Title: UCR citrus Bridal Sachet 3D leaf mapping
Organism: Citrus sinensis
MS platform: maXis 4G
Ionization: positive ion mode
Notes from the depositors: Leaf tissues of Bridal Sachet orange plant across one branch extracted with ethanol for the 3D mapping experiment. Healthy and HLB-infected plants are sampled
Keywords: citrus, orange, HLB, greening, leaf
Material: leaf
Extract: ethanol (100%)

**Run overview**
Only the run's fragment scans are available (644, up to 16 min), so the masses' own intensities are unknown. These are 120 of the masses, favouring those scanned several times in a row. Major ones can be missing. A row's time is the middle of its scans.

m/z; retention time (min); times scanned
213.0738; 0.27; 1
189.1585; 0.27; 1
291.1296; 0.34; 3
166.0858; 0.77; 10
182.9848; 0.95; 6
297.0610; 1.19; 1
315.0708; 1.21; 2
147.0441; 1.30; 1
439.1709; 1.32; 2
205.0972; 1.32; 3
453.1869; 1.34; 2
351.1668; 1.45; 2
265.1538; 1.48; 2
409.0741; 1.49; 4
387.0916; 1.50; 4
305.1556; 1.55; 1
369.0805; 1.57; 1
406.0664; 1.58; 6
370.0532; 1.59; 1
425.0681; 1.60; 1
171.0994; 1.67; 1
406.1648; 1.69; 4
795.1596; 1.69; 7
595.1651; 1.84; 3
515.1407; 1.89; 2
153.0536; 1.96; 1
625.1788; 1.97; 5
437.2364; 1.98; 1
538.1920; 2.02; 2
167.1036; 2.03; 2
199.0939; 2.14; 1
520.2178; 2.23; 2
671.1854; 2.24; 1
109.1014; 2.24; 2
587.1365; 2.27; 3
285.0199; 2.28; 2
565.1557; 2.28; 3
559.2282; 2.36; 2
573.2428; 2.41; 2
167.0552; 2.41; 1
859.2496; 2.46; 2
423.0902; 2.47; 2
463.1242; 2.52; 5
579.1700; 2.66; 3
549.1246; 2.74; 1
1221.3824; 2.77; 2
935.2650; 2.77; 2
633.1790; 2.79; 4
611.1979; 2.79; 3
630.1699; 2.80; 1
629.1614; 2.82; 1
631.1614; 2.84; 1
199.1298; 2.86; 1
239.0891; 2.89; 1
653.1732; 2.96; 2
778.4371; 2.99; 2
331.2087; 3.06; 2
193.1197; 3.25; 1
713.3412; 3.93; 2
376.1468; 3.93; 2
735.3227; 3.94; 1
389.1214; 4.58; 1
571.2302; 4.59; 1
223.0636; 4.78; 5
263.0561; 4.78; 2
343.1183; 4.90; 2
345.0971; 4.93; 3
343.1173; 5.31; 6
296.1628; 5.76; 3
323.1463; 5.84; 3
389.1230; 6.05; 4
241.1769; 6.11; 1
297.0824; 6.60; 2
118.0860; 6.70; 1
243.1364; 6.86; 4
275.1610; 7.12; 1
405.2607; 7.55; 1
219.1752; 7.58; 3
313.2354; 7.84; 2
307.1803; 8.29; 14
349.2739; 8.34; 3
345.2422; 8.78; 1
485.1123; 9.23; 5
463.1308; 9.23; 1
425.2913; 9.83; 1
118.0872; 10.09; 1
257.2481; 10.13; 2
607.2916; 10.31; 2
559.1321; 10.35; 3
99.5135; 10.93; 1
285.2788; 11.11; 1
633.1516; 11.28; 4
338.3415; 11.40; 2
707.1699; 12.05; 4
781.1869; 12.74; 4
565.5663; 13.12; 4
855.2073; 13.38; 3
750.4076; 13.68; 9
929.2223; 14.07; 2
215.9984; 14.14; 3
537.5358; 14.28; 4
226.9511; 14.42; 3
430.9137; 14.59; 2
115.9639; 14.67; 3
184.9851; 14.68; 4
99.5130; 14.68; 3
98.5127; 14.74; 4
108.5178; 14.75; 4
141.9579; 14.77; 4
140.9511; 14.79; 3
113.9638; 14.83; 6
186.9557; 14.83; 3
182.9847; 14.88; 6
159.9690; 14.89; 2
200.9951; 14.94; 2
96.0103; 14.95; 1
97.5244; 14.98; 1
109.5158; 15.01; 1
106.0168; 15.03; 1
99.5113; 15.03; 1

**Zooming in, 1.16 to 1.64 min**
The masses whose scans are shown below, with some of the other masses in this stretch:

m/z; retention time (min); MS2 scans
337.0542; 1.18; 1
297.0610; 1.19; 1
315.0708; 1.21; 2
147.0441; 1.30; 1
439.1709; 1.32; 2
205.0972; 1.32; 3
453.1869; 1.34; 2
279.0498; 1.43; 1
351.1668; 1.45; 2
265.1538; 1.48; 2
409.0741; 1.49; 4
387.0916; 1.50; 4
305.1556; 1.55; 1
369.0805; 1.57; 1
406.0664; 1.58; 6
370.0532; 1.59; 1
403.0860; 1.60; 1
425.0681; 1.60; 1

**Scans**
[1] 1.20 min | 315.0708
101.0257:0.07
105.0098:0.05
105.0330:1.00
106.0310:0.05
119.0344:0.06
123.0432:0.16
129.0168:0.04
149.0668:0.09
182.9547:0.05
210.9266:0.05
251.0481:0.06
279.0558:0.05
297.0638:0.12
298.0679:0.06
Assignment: [M+H]+ of C13H14O9; best candidate, uncertain: 2-benzoyloxy-3,4,5-trihydroxyhexanedioic acid, O=C(OC(C(=O)O)C(O)C(O)C(O)C(=O)O)c1ccccc1. (p = 0.62).
Annotated peaks: 105.0330 = C7H5O+; 119.0344 = C4H7O4+; 123.0432 = C7H7O2+; 129.0168 = C5H5O4+
Chance of each structure for C13H14O9 [M+H]+: 62% 2-benzoyloxy-3,4,5-trihydroxyhexanedioic acid, O=C(OC(C(=O)O)C(O)C(O)C(O)C(=O)O)c1ccccc1; 38% none of these

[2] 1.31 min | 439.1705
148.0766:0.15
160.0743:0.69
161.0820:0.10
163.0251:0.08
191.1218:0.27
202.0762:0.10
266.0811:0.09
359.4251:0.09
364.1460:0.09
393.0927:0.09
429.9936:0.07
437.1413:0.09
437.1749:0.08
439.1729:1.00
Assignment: Ion C20H27N2O9+, likely [M+H]+ of C20H26N2O9; structure open. This scan alone may not settle the call. (p = 0.93).
Annotated peaks: 148.0766 = C9H10NO+; 160.0743 = C10H10NO+; 439.1729 = C20H27N2O9+ precursor
Chance of each structure for C20H26N2O9 [M+H]+: 16% CNCCc1c[nH]c2ccc(OC3OC(COC(=O)CC(=O)O)C(O)C(O)C3O)cc12 (in silico); 84% none of these

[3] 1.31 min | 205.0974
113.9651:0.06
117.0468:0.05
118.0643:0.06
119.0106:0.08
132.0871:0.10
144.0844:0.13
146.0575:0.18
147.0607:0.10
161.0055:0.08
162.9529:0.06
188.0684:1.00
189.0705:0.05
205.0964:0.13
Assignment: [M+H]+ of C11H12N2O2, probably Tryptophan, NC(Cc1c[nH]c2ccccc12)C(=O)O. (p = 0.72). Class: Indoles and derivatives. This scan alone may not settle the call.
Annotated peaks: 118.0643 = C8H8N+; 188.0684 = C11H10NO2+; 205.0964 = C11H13N2O2+ precursor
Chance of each structure for C11H12N2O2 [M+H]+: 72% Tryptophan, NC(Cc1c[nH]c2ccccc12)C(=O)O; 28% none of these

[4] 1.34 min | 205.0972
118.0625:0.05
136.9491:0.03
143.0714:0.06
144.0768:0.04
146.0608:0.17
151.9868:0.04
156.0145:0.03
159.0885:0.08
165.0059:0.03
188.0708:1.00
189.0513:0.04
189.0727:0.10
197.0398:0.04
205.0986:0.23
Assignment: [M+H]+ of C11H12N2O2, probably Tryptophan, NC(Cc1c[nH]c2ccccc12)C(=O)O. This scan alone may not settle the call. (p = 0.72).
Annotated peaks: 146.0608 = C9H8NO+; 188.0708 = C11H10NO2+; 205.0986 = C11H13N2O2+ precursor
Chance of each structure for C11H12N2O2 [M+H]+: 72% Tryptophan, NC(Cc1c[nH]c2ccccc12)C(=O)O; 28% none of these

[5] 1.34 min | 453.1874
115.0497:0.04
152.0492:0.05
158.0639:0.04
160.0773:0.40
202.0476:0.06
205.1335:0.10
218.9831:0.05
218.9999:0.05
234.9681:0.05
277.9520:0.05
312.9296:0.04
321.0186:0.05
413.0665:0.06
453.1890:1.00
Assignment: The ion is C21H29N2O9+. This scan alone may not settle the call.

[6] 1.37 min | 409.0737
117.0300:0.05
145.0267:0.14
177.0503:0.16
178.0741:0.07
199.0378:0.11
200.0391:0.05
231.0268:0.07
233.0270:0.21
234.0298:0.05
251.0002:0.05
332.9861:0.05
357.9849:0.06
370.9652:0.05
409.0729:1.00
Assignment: Ion C16H18NaO11+, likely [M+Na]+ of C16H18O11; structure open. (p = 0.76).
Annotated peaks: 117.0300 = C6H6NaO+; 177.0503 = C8H10NaO3+; 409.0729 = C16H18NaO11+ precursor
Chance of each structure for C16H18O11 [M+Na]+: 29% O-Feruloylgalactaric acid, COc1cc(C=CC(=O)OC(C(=O)O)C(O)C(O)C(O)C(=O)O)ccc1O; 4% COc1ccc(C=CC(=O)OC(C(=O)O)C(O)C(O)C(O)C(=O)O)cc1O (in silico); 67% none of these

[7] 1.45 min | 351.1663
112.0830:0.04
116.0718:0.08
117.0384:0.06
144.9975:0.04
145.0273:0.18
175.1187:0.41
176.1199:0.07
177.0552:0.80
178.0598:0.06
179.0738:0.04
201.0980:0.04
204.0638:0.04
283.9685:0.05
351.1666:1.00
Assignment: Ion C16H23N4O5+, likely [M+H]+ of C16H22N4O5; structure open. (p = 0.82).
Annotated peaks: 145.0273 = C9H5O2+; 175.1187 = C6H15N4O2+; 177.0552 = C10H9O3+; 201.0980 = C7H13N4O3+; 204.0638 = C11H10NO3+; 351.1666 = C16H23N4O5+ precursor
Chance of each structure for C16H22N4O5 [M+H]+: 12% COc1cc(C=CC(=O)NC(CCCNC(=N)N)C(=O)O)ccc1O (in silico); 6% COc1ccc(C=CC(=O)NC(CCCN=C(N)N)C(=O)O)cc1O; 6% COC(=Cc1ccc(O)cc1)C(=O)NC(=N)NCCCC(N)C(=O)O; 76% none of these

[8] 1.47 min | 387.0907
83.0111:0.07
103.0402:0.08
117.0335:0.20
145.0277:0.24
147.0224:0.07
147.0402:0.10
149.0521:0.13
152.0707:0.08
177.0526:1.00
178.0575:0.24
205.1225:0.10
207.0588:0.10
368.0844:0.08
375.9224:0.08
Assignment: Comes out with scan 6, and together they fit one molecule, C16H18O11, as [M+Na]+ there and [M+H]+ here. That would make the ion C16H19O11+.
Annotated peaks: 83.0111 = C4H3O2+; 103.0402 = C4H7O3+; 117.0335 = C8H5O+; 145.0277 = C9H5O2+; 177.0526 = C10H9O3+
Chance of each structure for C16H18O11 [M+H]+: 26% O-Feruloylgalactaric acid, COc1cc(C=CC(=O)OC(C(=O)O)C(O)C(O)C(O)C(=O)O)ccc1O; 74% none of these

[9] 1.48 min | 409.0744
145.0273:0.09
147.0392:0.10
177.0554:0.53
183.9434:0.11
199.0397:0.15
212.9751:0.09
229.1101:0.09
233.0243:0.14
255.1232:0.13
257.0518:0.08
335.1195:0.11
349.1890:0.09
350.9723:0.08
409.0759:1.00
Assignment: [M+Na]+ of C16H18O11, probably O-Feruloylgalactaric acid, COc1cc(C=CC(=O)OC(C(=O)O)C(O)C(O)C(O)C(=O)O)ccc1O. This scan alone may not settle the call. (p = 0.80).
Annotated peaks: 145.0273 = C9H5O2+; 177.0554 = C10H9O3+ feruloyl acylium; 199.0397 = C12H7O3+; 257.0518 = C7H13O10+; 409.0759 = C16H18NaO11+ precursor
Chance of each structure for C16H18O11 [M+Na]+: 80% O-Feruloylgalactaric acid, COc1cc(C=CC(=O)OC(C(=O)O)C(O)C(O)C(O)C(=O)O)ccc1O; 20% none of these

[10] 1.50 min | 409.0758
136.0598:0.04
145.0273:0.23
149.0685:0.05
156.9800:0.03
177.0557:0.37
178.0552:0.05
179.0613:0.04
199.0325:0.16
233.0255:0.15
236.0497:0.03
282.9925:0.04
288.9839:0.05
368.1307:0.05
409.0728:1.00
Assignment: [M+Na]+ of C16H18O11, probably O-Feruloylgalactaric acid, COc1cc(C=CC(=O)OC(C(=O)O)C(O)C(O)C(O)C(=O)O)ccc1O. This scan alone may not settle the call. (p = 0.80).
Annotated peaks: 145.0273 = C9H5O2+; 177.0557 = C10H9O3+ feruloyl acylium; 233.0255 = C6H10NaO8+; 288.9839 = C9H5O11+; 409.0728 = C16H18NaO11+ precursor
Chance of each structure for C16H18O11 [M+Na]+: 80% O-Feruloylgalactaric acid, COc1cc(C=CC(=O)OC(C(=O)O)C(O)C(O)C(O)C(=O)O)ccc1O; 20% none of these

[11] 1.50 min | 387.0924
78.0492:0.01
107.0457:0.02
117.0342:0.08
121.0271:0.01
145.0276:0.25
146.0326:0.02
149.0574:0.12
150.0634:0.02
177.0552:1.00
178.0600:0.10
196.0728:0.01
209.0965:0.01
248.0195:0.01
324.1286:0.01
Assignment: Elutes with scan 9, and the two masses fit one molecule, C16H18O11, as [M+Na]+ there and [M+H]+ here. [M+H]+ of C16H18O11; best candidate, uncertain: O-Feruloylgalactaric acid, COc1cc(C=CC(=O)OC(C(=O)O)C(O)C(O)C(O)C(=O)O)ccc1O. (p = 0.50).
Annotated peaks: 117.0342 = C8H5O+; 145.0276 = C9H5O2+; 177.0552 = C10H9O3+
Chance of each structure for C16H18O11 [M+H]+: 50% O-Feruloylgalactaric acid, COc1cc(C=CC(=O)OC(C(=O)O)C(O)C(O)C(O)C(=O)O)ccc1O; 50% none of these

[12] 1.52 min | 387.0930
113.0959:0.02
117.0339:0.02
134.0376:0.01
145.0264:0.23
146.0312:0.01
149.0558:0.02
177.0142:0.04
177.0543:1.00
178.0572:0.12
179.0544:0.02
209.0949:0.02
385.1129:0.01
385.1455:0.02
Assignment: Elutes with scan 9, and together they fit one molecule, C16H18O11, as [M+Na]+ there and [M+H]+ here. [M+H]+ of C16H18O11; best candidate, uncertain: O-Feruloylgalactaric acid, COc1cc(C=CC(=O)OC(C(=O)O)C(O)C(O)C(O)C(=O)O)ccc1O. (p = 0.50).
Annotated peaks: 145.0264 = C9H5O2+; 177.0543 = C10H9O3+
Chance of each structure for C16H18O11 [M+H]+: 50% O-Feruloylgalactaric acid, COc1cc(C=CC(=O)OC(C(=O)O)C(O)C(O)C(O)C(=O)O)ccc1O; 50% none of these

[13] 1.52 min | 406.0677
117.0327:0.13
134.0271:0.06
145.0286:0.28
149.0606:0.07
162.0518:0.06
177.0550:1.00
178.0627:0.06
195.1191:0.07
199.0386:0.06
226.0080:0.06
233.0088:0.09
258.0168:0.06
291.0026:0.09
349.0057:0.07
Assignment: Tentative formulas, best first: C15H15F3N3O5S+ 0.13.

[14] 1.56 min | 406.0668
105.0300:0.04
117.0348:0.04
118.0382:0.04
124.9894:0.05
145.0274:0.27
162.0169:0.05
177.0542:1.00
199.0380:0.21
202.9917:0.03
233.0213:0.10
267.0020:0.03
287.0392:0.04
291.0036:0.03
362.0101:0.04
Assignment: Tentative formulas, best first: C15H15F3N3O5S+ 0.13.

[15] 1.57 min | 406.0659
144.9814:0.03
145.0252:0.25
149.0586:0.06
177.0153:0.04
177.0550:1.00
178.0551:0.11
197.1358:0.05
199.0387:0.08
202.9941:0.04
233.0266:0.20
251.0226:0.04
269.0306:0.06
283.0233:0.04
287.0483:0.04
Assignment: Unknown.

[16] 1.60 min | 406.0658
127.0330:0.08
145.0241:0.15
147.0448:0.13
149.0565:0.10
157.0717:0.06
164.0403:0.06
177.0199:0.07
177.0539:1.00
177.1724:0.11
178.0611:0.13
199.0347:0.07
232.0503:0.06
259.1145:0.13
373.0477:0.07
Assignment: Unknown.

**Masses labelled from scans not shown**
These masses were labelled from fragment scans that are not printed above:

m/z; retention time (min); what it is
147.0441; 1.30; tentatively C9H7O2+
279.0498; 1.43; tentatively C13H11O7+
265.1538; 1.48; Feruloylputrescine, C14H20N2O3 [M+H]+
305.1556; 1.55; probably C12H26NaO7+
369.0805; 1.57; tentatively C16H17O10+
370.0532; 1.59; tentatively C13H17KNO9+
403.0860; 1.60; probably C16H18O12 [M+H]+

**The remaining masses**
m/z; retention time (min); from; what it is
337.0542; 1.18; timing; probably [M+Na]+ of the molecule that gives 315.0708 (C13H14O9)
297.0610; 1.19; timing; probably [M+H-H2O]+ of the molecule that gives 315.0708 (C13H14O9)
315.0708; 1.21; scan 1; tentatively 2-benzoyloxy-3,4,5-trihydroxyhexanedioic acid, C13H14O9 [M+H]+
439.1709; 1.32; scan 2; probably C20H26N2O9 [M+H]+
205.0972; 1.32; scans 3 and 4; likely Tryptophan, C11H12N2O2 [M+H]+
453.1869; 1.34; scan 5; probably C21H29N2O9+
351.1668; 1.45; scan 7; probably C16H22N4O5 [M+H]+
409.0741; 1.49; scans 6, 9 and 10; likely O-Feruloylgalactaric acid, C16H18O11 [M+Na]+
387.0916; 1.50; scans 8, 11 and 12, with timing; probably [M+H]+ of the molecule that gives 409.0741 (likely O-Feruloylgalactaric acid)
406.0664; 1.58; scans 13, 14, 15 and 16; not assigned
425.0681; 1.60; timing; probably [M+Na]+ of the molecule that gives 403.0860 (C16H18O12)

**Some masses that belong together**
- At 1.21 min, 3 masses probably come from one molecule, tentatively 2-benzoyloxy-3,4,5-trihydroxyhexanedioic acid (C13H14O9): 315.0708 [M+H]+, 337.0542 [M+Na]+ and 297.0610 [M+H-H2O]+.
- At 1.49 min, 2 masses probably come from one molecule, likely O-Feruloylgalactaric acid (C16H18O11): 409.0741 [M+Na]+ and 387.0916 [M+H]+.
- At 1.60 min, 2 masses probably come from one molecule, C16H18O12: 403.0860 [M+H]+ and 425.0681 [M+Na]+.